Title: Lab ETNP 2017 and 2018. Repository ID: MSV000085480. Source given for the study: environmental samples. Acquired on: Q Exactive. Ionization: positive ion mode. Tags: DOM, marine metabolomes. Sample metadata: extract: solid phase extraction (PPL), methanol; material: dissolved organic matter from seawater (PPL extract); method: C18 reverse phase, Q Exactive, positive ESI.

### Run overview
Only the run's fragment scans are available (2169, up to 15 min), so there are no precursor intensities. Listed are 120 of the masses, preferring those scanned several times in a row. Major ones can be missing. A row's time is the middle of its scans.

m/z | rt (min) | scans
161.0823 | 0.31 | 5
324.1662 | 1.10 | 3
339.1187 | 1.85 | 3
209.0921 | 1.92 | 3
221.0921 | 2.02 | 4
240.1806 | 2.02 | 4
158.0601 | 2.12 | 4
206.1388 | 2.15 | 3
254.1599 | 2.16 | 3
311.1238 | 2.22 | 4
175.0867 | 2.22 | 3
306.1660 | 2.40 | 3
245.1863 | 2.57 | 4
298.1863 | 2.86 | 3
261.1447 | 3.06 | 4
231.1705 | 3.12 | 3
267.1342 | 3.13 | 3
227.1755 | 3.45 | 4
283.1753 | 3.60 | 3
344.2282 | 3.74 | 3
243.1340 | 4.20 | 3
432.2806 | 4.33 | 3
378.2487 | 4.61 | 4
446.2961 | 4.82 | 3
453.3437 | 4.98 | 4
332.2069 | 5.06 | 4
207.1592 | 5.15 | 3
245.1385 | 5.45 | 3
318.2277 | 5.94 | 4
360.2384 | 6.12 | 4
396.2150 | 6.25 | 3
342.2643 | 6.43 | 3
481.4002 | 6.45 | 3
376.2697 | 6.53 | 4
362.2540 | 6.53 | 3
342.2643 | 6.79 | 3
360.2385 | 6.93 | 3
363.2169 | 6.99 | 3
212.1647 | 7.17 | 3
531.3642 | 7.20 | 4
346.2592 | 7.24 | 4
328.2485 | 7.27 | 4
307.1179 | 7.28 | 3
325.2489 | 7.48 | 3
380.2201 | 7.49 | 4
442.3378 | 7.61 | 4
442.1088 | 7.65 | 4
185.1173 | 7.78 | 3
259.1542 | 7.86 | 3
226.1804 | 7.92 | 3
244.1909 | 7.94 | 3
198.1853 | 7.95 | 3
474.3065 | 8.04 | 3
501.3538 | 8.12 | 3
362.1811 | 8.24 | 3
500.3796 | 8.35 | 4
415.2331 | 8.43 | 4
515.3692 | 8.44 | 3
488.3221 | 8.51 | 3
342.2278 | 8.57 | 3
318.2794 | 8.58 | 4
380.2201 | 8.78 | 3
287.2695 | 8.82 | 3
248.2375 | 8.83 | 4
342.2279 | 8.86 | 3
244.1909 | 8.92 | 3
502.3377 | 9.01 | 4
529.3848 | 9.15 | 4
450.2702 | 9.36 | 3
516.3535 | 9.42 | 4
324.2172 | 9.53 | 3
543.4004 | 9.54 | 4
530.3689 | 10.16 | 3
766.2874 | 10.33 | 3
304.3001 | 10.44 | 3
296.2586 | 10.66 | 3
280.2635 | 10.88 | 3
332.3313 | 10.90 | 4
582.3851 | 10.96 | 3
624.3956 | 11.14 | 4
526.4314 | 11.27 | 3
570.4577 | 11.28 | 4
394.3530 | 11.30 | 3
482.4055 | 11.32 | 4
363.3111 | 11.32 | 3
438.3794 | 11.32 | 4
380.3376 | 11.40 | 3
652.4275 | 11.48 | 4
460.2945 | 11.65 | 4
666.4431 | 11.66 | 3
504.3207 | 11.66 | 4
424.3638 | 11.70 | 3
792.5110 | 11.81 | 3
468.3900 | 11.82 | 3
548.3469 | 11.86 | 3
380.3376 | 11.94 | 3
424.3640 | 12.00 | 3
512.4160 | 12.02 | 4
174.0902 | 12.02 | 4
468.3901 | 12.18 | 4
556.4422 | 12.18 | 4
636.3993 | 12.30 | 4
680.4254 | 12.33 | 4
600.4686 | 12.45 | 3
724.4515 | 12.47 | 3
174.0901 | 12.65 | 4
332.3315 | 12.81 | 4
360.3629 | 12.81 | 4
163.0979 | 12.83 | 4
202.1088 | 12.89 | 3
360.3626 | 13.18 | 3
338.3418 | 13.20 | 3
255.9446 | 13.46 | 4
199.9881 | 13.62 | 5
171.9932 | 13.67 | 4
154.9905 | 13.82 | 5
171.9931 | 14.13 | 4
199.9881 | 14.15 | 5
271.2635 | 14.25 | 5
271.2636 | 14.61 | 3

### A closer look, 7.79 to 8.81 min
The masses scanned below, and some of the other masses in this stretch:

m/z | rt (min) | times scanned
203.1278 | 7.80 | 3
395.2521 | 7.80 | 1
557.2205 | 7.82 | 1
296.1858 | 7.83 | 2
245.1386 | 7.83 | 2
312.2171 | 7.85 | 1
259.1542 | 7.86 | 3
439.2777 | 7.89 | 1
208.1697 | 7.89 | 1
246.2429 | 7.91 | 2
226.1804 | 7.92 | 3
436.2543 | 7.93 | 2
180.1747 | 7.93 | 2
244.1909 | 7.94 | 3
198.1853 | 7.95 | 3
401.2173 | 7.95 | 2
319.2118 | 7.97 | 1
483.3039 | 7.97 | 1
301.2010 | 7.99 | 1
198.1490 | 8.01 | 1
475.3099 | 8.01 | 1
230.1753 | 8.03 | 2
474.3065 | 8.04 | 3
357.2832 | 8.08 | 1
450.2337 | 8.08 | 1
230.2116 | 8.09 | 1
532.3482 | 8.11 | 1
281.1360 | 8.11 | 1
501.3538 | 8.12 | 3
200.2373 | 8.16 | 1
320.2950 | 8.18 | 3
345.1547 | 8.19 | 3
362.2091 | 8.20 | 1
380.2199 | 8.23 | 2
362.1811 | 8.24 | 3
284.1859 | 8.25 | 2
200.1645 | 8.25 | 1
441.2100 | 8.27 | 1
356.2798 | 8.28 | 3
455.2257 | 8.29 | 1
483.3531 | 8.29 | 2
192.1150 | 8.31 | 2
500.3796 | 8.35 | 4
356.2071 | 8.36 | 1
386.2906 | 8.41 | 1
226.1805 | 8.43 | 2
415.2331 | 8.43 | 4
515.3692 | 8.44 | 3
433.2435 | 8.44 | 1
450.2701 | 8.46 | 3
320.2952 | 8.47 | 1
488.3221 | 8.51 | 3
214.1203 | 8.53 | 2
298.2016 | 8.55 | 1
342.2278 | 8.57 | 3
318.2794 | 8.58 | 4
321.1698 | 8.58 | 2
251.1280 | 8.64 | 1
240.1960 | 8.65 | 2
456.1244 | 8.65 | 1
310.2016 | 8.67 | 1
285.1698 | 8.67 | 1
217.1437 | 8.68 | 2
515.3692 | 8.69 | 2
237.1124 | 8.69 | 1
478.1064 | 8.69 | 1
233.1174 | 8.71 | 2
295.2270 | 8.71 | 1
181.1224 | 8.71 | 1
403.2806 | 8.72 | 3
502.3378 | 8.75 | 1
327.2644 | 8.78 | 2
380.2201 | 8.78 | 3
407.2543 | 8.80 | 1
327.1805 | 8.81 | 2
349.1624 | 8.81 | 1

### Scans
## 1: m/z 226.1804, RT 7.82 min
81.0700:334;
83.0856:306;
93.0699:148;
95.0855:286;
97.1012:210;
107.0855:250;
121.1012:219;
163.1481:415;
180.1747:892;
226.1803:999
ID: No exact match. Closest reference: Brassylic acid, O=C(O)CCCCCCCCCCCC(=O)O ([M+H-H2O]+ 227.1642), shifted by -0.9840 (+HN -O). That gives C13H24NO2+. Most simply O replaced by NH (such as acid to amide), position undetermined. The scaffold is a hypothesis.
Annotated peaks: 81.0700 = C6H9+; 83.0856 = C6H11+; 93.0699 = C7H9+; 95.0855 = C7H11+; 97.1012 = C7H13+; 107.0855 = C8H11+; 121.1012 = C9H13+; 163.1481 = C12H19+ (CH5NO2 lost); 180.1747 = C12H22N+ (CH2O2 lost); 226.1803 = C13H24NO2+ (precursor)

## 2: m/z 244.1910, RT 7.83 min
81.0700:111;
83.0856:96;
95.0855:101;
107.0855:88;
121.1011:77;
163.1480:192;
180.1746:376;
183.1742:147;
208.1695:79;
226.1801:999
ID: Ion C13H26NO3+, likely [M+H]+ of C13H25NO3; structure open. Class: Fatty Acyls.
Ranked candidates for C13H25NO3 [M+H]+: 13-amino-13-oxotridecanoic acid, NC(=O)CCCCCCCCCCCC(=O)O (in silico) 21%; other 79%
Annotated peaks: 81.0700 = C6H9+; 83.0856 = C6H11+; 95.0855 = C7H11+; 107.0855 = C8H11+; 121.1011 = C9H13+; 163.1480 = C12H19+; 180.1746 = C12H22N+ (CH2O2 + H2O lost); 183.1742 = C12H23O+ (CH3NO2 lost); 208.1695 = C13H22NO+ (2 H2O lost); 226.1801 = C13H24NO2+ (H2O lost)

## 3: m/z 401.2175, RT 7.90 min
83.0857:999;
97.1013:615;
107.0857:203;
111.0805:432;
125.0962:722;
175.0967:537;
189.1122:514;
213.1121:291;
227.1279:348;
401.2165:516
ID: Tentative composition C20H33O8+.
Annotated peaks: 83.0857 = C6H11+; 97.1013 = C7H13+; 107.0857 = C8H11+; 111.0805 = C7H11O+; 125.0962 = C8H13O+; 175.0967 = C8H15O4+; 189.1122 = C9H17O4+; 213.1121 = C11H17O4+; 227.1279 = C12H19O4+; 401.2165 = C20H33O8+ (precursor)

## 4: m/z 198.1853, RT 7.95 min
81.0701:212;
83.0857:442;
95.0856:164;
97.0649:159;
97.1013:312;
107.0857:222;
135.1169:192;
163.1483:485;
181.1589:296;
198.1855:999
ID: The ion is C12H24NO+.
Annotated peaks: 81.0701 = C6H9+; 83.0857 = C6H11+; 95.0856 = C7H11+; 97.0649 = C6H9O+; 97.1013 = C7H13+; 107.0857 = C8H11+; 135.1169 = C10H15+; 163.1483 = C12H19+ (H2O + NH3 lost); 181.1589 = C12H21O+ (NH3 lost); 198.1855 = C12H24NO+ (precursor)

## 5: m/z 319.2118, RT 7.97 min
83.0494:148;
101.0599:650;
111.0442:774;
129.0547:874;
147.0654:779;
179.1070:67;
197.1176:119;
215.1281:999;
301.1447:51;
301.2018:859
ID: Ion C16H31O6+, likely [M+H]+ of C16H30O6; structure open. Class: Fatty Acyls.
Ranked candidates for C16H30O6 [M+H]+: bis(3-hydroxy-2,2-dimethylpropyl) hexanedioate, CC(C)(CO)COC(=O)CCCCC(=O)OCC(C)(C)CO 21%; bis(5-hydroxypentyl) hexanedioate, O=C(CCCCC(=O)OCCCCCO)OCCCCCO 5%; other 74%
Annotated peaks: 83.0494 = C5H7O+; 101.0599 = C5H9O2+; 111.0442 = C6H7O2+; 129.0547 = C6H9O3+; 147.0654 = C6H11O4+; 215.1281 = C11H19O4+; 301.2018 = C16H29O5+ (H2O lost)

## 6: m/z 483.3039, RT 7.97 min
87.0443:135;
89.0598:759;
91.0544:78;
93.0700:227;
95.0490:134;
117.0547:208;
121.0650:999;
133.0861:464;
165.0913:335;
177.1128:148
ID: Low-mass fragments fit 165.0913 C10H13O2+, 133.0861 C6H13O3+, 121.0650 C8H9O+, 117.0547 C5H9O3+, 95.0490 C6H7O+, 93.0700 C7H9+, 91.0544 C7H7+, 89.0598 C4H9O2+, 87.0443 C4H7O2+. Commonly read as 133.0861 (polyethylene glycol unit), 89.0598 (polyethylene glycol unit), though other structures fit. No formula scored well. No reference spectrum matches.

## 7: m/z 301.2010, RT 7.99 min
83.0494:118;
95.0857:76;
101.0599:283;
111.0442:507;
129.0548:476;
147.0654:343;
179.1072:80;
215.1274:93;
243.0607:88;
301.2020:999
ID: Elutes with scan 5, and the two masses fit one molecule, C16H30O6, as [M+H]+ there and [M+H-H2O]+ here. So this ion is probably C16H29O5+.
Annotated peaks: 83.0494 = C5H7O+; 95.0857 = C7H11+; 101.0599 = C5H9O2+; 111.0442 = C6H7O2+; 129.0548 = C6H9O3+; 147.0654 = C6H11O4+; 215.1274 = C11H19O4+ (C5H10O lost); 301.2020 = C16H29O5+ (precursor)

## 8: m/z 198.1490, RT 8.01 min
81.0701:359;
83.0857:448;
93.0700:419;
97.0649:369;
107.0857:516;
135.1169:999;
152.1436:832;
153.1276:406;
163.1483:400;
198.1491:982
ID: The ion is C11H20NO2+.
Annotated peaks: 81.0701 = C6H9+; 83.0857 = C6H11+; 93.0700 = C7H9+; 97.0649 = C6H9O+; 107.0857 = C8H11+ (C3H9NO2 lost); 135.1169 = C10H15+ (CH5NO2 lost); 152.1436 = C10H18N+ (CH2O2 lost); 153.1276 = C10H17O+ (CH3NO lost); 198.1491 = C11H20NO2+ (precursor)

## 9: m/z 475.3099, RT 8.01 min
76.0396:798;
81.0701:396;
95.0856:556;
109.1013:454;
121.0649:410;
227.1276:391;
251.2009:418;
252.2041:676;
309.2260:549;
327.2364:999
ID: Ion C24H44NO8+, likely [M+H]+ of C24H43NO8; structure open. What was isolated is the M+1 isotope of that ion.

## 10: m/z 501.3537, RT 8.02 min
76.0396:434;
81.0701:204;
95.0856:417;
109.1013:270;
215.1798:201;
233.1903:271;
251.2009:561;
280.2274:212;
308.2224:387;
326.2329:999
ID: Ion C26H49N2O7+, likely [M+NH4]+ of C26H45NO7; structure open. Class: Carboxylic acids and derivatives.
Annotated peaks: 76.0396 = C2H6NO2+; 81.0701 = C6H9+; 95.0856 = C7H11+; 109.1013 = C8H13+; 215.1798 = C16H23+; 233.1903 = C16H25O+; 251.2009 = C16H27O2+; 280.2274 = C17H30NO2+; 308.2224 = C18H30NO3+; 326.2329 = C18H32NO4+

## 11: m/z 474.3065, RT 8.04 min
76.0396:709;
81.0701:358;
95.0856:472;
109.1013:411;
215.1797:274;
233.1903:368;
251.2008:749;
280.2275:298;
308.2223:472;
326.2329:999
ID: Ion C24H44NO8+, likely [M+H]+ of C24H43NO8; structure open. Class: Carboxylic acids and derivatives.
Annotated peaks: 76.0396 = C2H6NO2+; 81.0701 = C6H9+; 95.0856 = C7H11+; 109.1013 = C8H13+; 215.1797 = C16H23+; 233.1903 = C16H25O+; 251.2008 = C16H27O2+; 280.2275 = C17H30NO2+; 308.2223 = C18H30NO3+; 326.2329 = C18H32NO4+

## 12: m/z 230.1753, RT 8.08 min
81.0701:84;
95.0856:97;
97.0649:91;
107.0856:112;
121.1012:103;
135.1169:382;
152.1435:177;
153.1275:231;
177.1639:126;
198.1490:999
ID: Ion C12H24NO3+, likely [M+H]+ of C12H23NO3; structure open. Class: Fatty Acyls.
Annotated peaks: 81.0701 = C6H9+; 95.0856 = C7H11+; 97.0649 = C6H9O+; 107.0856 = C8H11+; 121.1012 = C9H13+; 135.1169 = C10H15+; 152.1435 = C10H18N+ (C2H6O3 lost); 153.1275 = C10H17O+ (C2H7NO2 lost); 198.1490 = C11H20NO2+ (CH4O lost)

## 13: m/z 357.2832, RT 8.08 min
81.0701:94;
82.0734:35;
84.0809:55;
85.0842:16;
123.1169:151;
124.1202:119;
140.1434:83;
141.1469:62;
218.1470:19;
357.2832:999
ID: Ion C20H38NO4+, likely [M+H]+ of C20H37NO4; structure open. Class: Fatty Acyls. What was isolated is the M+1 isotope of that ion.

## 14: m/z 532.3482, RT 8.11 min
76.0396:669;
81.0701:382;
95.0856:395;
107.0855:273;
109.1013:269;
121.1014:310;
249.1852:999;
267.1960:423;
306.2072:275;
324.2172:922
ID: Tentative composition C27H50NO9+.
Annotated peaks: 81.0701 = C6H9+; 95.0856 = C7H11+; 107.0855 = C8H11+; 109.1013 = C8H13+; 121.1014 = C9H13+; 249.1852 = C16H25O2+; 267.1960 = C16H27O3+; 324.2172 = C18H30NO4+

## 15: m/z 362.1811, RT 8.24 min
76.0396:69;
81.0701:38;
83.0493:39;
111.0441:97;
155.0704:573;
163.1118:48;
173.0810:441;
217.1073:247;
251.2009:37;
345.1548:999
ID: The ion is C16H28NO8+. Class: Carboxylic acids and derivatives.
Annotated peaks: 111.0441 = C6H7O2+; 155.0704 = C8H11O3+; 163.1118 = C11H15O+; 173.0810 = C8H13O4+; 217.1073 = C10H17O5+; 345.1548 = C16H25O8+ (NH3 lost)

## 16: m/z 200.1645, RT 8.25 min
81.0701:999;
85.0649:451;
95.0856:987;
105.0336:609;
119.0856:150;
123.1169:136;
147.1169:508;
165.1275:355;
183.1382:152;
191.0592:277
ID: The ion is C11H22NO2+.
Annotated peaks: 81.0701 = C6H9+; 85.0649 = C5H9O+; 95.0856 = C7H11+; 119.0856 = C9H11+; 123.1169 = C9H15+ (C2H7NO2 lost); 147.1169 = C11H15+ (2 H2O + NH3 lost); 165.1275 = C11H17O+ (H2O + NH3 lost); 183.1382 = C11H19O2+ (NH3 lost)

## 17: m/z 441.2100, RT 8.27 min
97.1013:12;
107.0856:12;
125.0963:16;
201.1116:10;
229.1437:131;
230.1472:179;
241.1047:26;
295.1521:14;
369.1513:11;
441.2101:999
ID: Tentative composition C20H34NaO9+. This ion alone may not settle the call.

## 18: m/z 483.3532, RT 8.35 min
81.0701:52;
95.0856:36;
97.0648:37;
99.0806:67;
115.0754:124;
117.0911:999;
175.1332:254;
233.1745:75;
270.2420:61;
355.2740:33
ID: Likely PPG (8), CC(O)COC(C)COC(C)COC(C)COC(C)COC(C)COC(C)COC(C)CO or a close isomer (C24H50O9, [M+H]+). Class: Organooxygen compounds.
Ranked candidates for C24H50O9 [M+H]+: PPG (8), CC(O)COC(C)COC(C)COC(C)COC(C)COC(C)COC(C)COC(C)CO 32%; CC(O)COC(C)COC(C)COC(C)COCC(C)OCC(C)OCC(C)OCC(C)O 6%; other 62%
Annotated peaks: 81.0701 = C6H9+; 99.0806 = C6H11O+; 115.0754 = C6H11O2+; 117.0911 = C6H13O2+; 175.1332 = C9H19O3+; 233.1745 = C12H25O4+

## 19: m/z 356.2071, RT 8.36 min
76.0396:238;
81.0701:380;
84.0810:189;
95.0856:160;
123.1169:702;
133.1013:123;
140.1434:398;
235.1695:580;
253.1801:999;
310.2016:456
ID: The ion is C18H30NO6+.
Annotated peaks: 76.0396 = C2H6NO2+; 81.0701 = C6H9+; 84.0810 = C5H10N+; 95.0856 = C7H11+; 123.1169 = C9H15+; 133.1013 = C10H13+; 140.1434 = C9H18N+; 235.1695 = C15H23O2+; 253.1801 = C15H25O3+; 310.2016 = C17H28NO4+ (CH2O2 lost)

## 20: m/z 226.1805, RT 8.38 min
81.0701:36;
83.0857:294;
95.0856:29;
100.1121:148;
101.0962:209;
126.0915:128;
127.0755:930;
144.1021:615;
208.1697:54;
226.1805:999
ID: Ion C13H24NO2+, likely [M+H]+ of C13H23NO2; structure open.
Annotated peaks: 83.0857 = C6H11+; 100.1121 = C6H14N+; 101.0962 = C6H13O+; 126.0915 = C7H12NO+; 127.0755 = C7H11O2+ (C6H13N lost); 144.1021 = C7H14NO2+ (C6H10 lost); 208.1697 = C13H22NO+ (H2O lost); 226.1805 = C13H24NO2+ (precursor)

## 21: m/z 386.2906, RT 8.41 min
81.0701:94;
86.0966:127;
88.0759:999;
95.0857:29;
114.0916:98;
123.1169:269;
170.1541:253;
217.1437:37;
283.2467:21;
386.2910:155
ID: [M+H]+ of C21H39NO5; a weak lead is COC(=O)CCCCCCCCC(=O)OC1CC(C)(C)N(OC)C(C)(C)C1 or something close to it. Class: Fatty Acyls.
Annotated peaks: 81.0701 = C6H9+; 86.0966 = C5H12N+; 88.0759 = C4H10NO+; 114.0916 = C6H12NO+; 123.1169 = C9H15+; 170.1541 = C10H20NO+; 386.2910 = C21H40NO5+ (precursor)

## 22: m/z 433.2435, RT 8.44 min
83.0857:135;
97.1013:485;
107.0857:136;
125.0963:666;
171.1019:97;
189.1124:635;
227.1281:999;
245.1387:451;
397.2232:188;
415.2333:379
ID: Reads as magnesium adduct ion (MgC18H39N3O5S+).

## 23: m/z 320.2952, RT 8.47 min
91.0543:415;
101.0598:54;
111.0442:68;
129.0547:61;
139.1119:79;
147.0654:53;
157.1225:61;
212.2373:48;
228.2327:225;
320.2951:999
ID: Tentative composition C21H38NO+. This scan alone may not settle the call.
Ranked candidates for C21H38NO [M]+: benzyl-(2-hydroxydodecyl)-dimethylazanium, CCCCCCCCCCC(O)C[N+](C)(C)Cc1ccccc1 13%; benzyl-(12-hydroxydodecyl)-dimethylazanium, C[N+](C)(CCCCCCCCCCCCO)Cc1ccccc1 8%; benzyl-(11-hydroxydodecyl)-dimethylazanium, CC(O)CCCCCCCCCC[N+](C)(C)Cc1ccccc1 3%; other 76%
Annotated peaks: 91.0543 = C7H7+; 139.1119 = C9H15O+; 212.2373 = C14H30N+; 228.2327 = C14H30NO+ (C7H8 lost); 320.2951 = C21H38NO+ (precursor)

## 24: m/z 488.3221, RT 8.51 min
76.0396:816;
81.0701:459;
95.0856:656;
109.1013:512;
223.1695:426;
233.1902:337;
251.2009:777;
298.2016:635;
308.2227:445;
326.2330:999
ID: Ion C25H46NO8+, likely [M+H]+ of C25H45NO8; structure open. Class: Carboxylic acids and derivatives.
Annotated peaks: 76.0396 = C2H6NO2+; 81.0701 = C6H9+; 95.0856 = C7H11+; 109.1013 = C8H13+; 223.1695 = C14H23O2+; 233.1902 = C16H25O+; 251.2009 = C16H27O2+; 298.2016 = C16H28NO4+; 308.2227 = C18H30NO3+; 326.2330 = C18H32NO4+

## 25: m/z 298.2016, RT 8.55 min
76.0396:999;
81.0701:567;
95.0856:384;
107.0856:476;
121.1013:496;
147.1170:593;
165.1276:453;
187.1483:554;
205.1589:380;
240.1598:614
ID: The ion is C16H28NO4+. Class: Carboxylic acids and derivatives.
Annotated peaks: 76.0396 = C2H6NO2+; 81.0701 = C6H9+; 95.0856 = C7H11+; 107.0856 = C8H11+; 121.1013 = C9H13+; 147.1170 = C11H15+; 165.1276 = C11H17O+; 187.1483 = C14H19+; 205.1589 = C14H21O+ (C2H7NO3 lost); 240.1598 = C13H22NO3+ (C3H6O lost)

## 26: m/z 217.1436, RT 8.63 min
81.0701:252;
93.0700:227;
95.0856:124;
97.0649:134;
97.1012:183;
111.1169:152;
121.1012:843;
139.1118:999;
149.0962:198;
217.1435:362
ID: [M+H]+ of 10-Methoxy-10-oxodecanoic acid (C11H20O4); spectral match. COC(=O)CCCCCCCCC(=O)O No standard was run, so an isomer is possible. Compound class: Organic acids and derivatives / Hydroxy acids and derivatives.
Annotated peaks: 81.0701 = C6H9+; 93.0700 = C7H9+; 95.0856 = C7H11+; 97.0649 = C6H9O+; 97.1012 = C7H13+; 111.1169 = C8H15+; 121.1012 = C9H13+; 139.1118 = C9H15O+ (C2H6O3 lost); 149.0962 = C10H13O+; 217.1435 = C11H21O4+ (precursor)

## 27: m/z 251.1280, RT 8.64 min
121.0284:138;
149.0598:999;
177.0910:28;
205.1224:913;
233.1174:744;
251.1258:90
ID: Ion C14H19O4+, likely [M+H]+ of C14H18O4; structure open. Class: Organooxygen compounds.
Ranked candidates for C14H18O4 [M+H]+: 5-(4-ethoxyphenyl)-3-methyl-5-oxopentanoic acid, CCOc1ccc(C(=O)CC(C)CC(=O)O)cc1 22%; 6-(4-ethoxyphenyl)-6-oxohexanoic acid, CCOc1ccc(C(=O)CCCCC(=O)O)cc1 17%; other 61%
Annotated peaks: 121.0284 = C7H5O2+; 149.0598 = C9H9O2+; 205.1224 = C13H17O2+ (CH2O2 lost); 233.1174 = C14H17O3+ (H2O lost); 251.1258 = C14H19O4+ (precursor)

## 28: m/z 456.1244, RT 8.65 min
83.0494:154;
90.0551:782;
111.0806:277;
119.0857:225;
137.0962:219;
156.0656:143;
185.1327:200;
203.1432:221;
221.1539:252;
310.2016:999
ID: Low-mass fragments fit 156.0656 C7H10NO3+, 137.0962 C9H13O+, 119.0857 C9H11+, 111.0806 C7H11O+, 90.0551 C3H8NO2+, 83.0494 C5H7O+. No formula scored well. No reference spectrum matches.

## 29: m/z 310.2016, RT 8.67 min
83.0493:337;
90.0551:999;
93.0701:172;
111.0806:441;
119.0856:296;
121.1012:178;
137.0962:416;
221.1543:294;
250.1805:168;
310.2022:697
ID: The ion is C17H28NO4+. Class: Carboxylic acids and derivatives.
Annotated peaks: 83.0493 = C5H7O+; 90.0551 = C3H8NO2+; 93.0701 = C7H9+; 111.0806 = C7H11O+; 119.0856 = C9H11+; 121.1012 = C9H13+; 137.0962 = C9H13O+; 221.1543 = C14H21O2+ (C3H7NO2 lost); 250.1805 = C15H24NO2+ (C2H4O2 lost); 310.2022 = C17H28NO4+ (precursor)

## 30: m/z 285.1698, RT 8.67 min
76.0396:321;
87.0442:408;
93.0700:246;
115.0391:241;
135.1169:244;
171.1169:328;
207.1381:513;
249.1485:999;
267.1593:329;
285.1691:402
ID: The ion is C15H25O5+.
Annotated peaks: 87.0442 = C4H7O2+; 93.0700 = C7H9+; 115.0391 = C5H7O3+; 135.1169 = C10H15+; 171.1169 = C13H15+; 207.1381 = C13H19O2+ (C2H6O3 lost); 249.1485 = C15H21O3+ (2 H2O lost); 267.1593 = C15H23O4+ (H2O lost); 285.1691 = C15H25O5+ (precursor)

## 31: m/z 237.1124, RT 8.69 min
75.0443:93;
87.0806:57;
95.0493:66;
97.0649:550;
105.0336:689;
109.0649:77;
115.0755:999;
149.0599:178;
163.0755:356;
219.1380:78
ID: Ion C13H17O4+, likely [M+H]+ of C13H16O4; structure open. Class: Benzene and substituted derivatives.
Annotated peaks: 75.0443 = C3H7O2+; 87.0806 = C5H11O+; 95.0493 = C6H7O+; 97.0649 = C6H9O+; 105.0336 = C7H5O+; 109.0649 = C7H9O+; 115.0755 = C6H11O2+; 149.0599 = C9H9O2+ (C4H8O2 lost); 163.0755 = C10H11O2+ (C3H6O2 lost)

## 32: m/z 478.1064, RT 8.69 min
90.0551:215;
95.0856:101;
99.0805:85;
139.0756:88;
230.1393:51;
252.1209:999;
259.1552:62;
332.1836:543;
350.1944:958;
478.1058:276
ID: Low-mass fragments fit 139.0756 C8H11O2+, 99.0805 C6H11O+, 95.0856 C7H11+, 90.0551 C3H8NO2+. No formula scored well. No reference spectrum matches.

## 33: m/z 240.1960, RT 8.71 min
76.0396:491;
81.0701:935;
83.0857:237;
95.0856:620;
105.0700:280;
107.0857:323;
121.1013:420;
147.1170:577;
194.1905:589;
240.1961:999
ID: The ion is C14H26NO2+.
Ranked candidates: 14-amino-14-oxotetradecanoic acid, NC(=O)CCCCCCCCCCCCC(=O)O as [M+H-H2O]+ (in silico) 11%; azacyclopentadecane-2,15-dione, O=C1CCCCCCCCCCCCC(=O)N1 as [M+H]+ 9%; 13-cyanotridecanoic acid, N#CCCCCCCCCCCCCC(=O)O as [M+H]+ 5%; other 75%
Annotated peaks: 76.0396 = C2H6NO2+; 81.0701 = C6H9+; 83.0857 = C6H11+; 95.0856 = C7H11+; 105.0700 = C8H9+; 107.0857 = C8H11+; 121.1013 = C9H13+; 147.1170 = C11H15+; 194.1905 = C13H24N+ (CH2O2 lost); 240.1961 = C14H26NO2+ (precursor)

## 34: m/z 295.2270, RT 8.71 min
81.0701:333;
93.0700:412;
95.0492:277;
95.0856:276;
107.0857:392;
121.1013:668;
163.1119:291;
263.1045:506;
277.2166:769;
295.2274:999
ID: The ion is C18H31O3+.
Annotated peaks: 81.0701 = C6H9+; 93.0700 = C7H9+; 95.0492 = C6H7O+; 95.0856 = C7H11+; 107.0857 = C8H11+; 121.1013 = C9H13+; 163.1119 = C11H15O+; 277.2166 = C18H29O2+ (H2O lost); 295.2274 = C18H31O3+ (precursor)

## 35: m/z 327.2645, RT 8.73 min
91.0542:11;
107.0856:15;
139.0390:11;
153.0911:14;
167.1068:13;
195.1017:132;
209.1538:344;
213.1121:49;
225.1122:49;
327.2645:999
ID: Formula candidates: C18H35N2O3+ 0.21. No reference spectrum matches.

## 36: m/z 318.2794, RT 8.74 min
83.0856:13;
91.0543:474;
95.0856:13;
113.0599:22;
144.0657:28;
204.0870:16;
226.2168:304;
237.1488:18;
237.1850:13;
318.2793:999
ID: Ion C21H36NO+, likely [M]+ of C21H36NO; structure open. Class: Benzene and substituted derivatives.
Ranked candidates for C21H36NO [M]+: CC(=O)CCCCCCCCCC[N+](C)(C)Cc1ccccc1 (in silico) 23%; other 77%
Annotated peaks: 91.0543 = C7H7+; 226.2168 = C14H28NO+ (C7H8 lost); 318.2793 = C21H36NO+ (precursor)

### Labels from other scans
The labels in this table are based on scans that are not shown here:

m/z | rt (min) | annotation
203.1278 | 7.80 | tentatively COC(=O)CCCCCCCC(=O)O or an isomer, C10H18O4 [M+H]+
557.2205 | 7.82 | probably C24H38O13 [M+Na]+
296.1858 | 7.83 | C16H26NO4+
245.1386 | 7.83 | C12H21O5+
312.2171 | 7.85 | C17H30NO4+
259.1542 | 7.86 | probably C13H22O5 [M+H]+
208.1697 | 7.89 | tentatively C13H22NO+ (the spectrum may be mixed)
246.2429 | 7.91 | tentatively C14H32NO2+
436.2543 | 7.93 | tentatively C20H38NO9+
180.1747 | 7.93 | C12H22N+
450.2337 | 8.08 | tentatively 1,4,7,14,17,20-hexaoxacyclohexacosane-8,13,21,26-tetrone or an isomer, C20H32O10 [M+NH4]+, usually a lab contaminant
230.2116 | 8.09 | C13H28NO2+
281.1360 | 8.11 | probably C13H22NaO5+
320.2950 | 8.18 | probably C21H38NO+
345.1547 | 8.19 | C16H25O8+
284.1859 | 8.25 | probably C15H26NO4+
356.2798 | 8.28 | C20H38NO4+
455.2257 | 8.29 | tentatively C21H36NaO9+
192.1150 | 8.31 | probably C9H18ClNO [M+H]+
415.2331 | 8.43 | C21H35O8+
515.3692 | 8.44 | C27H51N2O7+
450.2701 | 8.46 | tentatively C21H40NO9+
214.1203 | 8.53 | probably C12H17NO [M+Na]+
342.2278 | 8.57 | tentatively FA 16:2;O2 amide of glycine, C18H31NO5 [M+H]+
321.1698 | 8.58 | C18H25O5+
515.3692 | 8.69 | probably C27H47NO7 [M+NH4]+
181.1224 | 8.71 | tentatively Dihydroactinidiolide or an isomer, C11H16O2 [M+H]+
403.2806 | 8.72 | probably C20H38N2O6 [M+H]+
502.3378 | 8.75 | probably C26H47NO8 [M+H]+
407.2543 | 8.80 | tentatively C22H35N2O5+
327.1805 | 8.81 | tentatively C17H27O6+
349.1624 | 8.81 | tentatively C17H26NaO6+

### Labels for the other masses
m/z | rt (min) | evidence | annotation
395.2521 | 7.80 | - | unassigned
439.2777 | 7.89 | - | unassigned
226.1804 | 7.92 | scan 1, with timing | probably [M+H-H2O]+ of the molecule that gives 244.1909 (C13H25NO3)
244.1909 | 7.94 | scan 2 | probably C13H25NO3 [M+H]+
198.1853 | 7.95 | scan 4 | C12H24NO+
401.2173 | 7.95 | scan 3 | tentatively C20H33O8+
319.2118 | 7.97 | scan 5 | probably C16H30O6 [M+H]+
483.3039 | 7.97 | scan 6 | unassigned
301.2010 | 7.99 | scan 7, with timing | probably [M+H-H2O]+ of the molecule that gives 319.2118 (C16H30O6)
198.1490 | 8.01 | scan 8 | C11H20NO2+
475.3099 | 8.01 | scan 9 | perhaps an isotope peak of C24H44NO8+
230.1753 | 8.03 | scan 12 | probably C12H23NO3 [M+H]+
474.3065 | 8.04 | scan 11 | probably C24H43NO8 [M+H]+
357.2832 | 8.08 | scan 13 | perhaps an isotope peak of C20H38NO4+
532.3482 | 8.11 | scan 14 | tentatively C27H50NO9+
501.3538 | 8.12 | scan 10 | probably C26H45NO7 [M+NH4]+
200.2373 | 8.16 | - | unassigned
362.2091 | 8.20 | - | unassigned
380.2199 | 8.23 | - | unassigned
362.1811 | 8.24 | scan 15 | C16H28NO8+
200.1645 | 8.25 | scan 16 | C11H22NO2+
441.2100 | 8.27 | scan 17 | tentatively C20H34NaO9+
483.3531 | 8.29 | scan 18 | likely PPG (8) or an isomer, C24H50O9 [M+H]+, usually a lab contaminant
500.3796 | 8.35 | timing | probably [M+NH4]+ of the molecule that gives 483.3531 (likely PPG (8) or an isomer), usually a lab contaminant
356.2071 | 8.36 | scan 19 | C18H30NO6+
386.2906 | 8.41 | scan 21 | tentatively COC(=O)CCCCCCCCC(=O)OC1CC(C)(C)N(OC)C(C)(C)C1 or an isomer, C21H39NO5 [M+H]+, usually a lab contaminant
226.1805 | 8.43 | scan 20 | probably C13H23NO2 [M+H]+
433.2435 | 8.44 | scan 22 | probably a magnesium adduct ion
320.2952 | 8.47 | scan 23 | tentatively C21H38NO+
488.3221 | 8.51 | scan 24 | probably C25H45NO8 [M+H]+
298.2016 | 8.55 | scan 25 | C16H28NO4+
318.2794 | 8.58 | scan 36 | probably C21H36NO [M]+
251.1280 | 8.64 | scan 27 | probably C14H18O4 [M+H]+
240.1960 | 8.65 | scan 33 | C14H26NO2+
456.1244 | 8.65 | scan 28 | unassigned
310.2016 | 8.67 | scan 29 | C17H28NO4+
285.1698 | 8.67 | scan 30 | C15H25O5+
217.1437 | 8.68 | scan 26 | putatively 10-Methoxy-10-oxodecanoic acid, C11H20O4 [M+H]+, usually a lab contaminant
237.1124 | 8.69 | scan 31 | probably C13H16O4 [M+H]+
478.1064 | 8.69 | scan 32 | unassigned
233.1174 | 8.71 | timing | probably [M+H-H2O]+ of the molecule that gives 251.1280 (C14H18O4)
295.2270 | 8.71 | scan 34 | C18H31O3+
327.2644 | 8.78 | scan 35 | unassigned
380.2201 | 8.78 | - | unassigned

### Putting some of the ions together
- At 7.94 min, 2 masses probably come from one molecule, C13H25NO3: 244.1909 [M+H]+ and 226.1804 [M+H-H2O]+.
- At 7.97 min, 2 masses probably come from one molecule, C16H30O6: 319.2118 [M+H]+ and 301.2010 [M+H-H2O]+.
- At 8.29 min, 2 masses probably come from one molecule, likely PPG (8) or an isomer (C24H50O9), usually a lab contaminant: 483.3531 [M+H]+ and 500.3796 [M+NH4]+.
- At 8.64 min, 2 masses probably come from one molecule, C14H18O4: 251.1280 [M+H]+ and 233.1174 [M+H-H2O]+.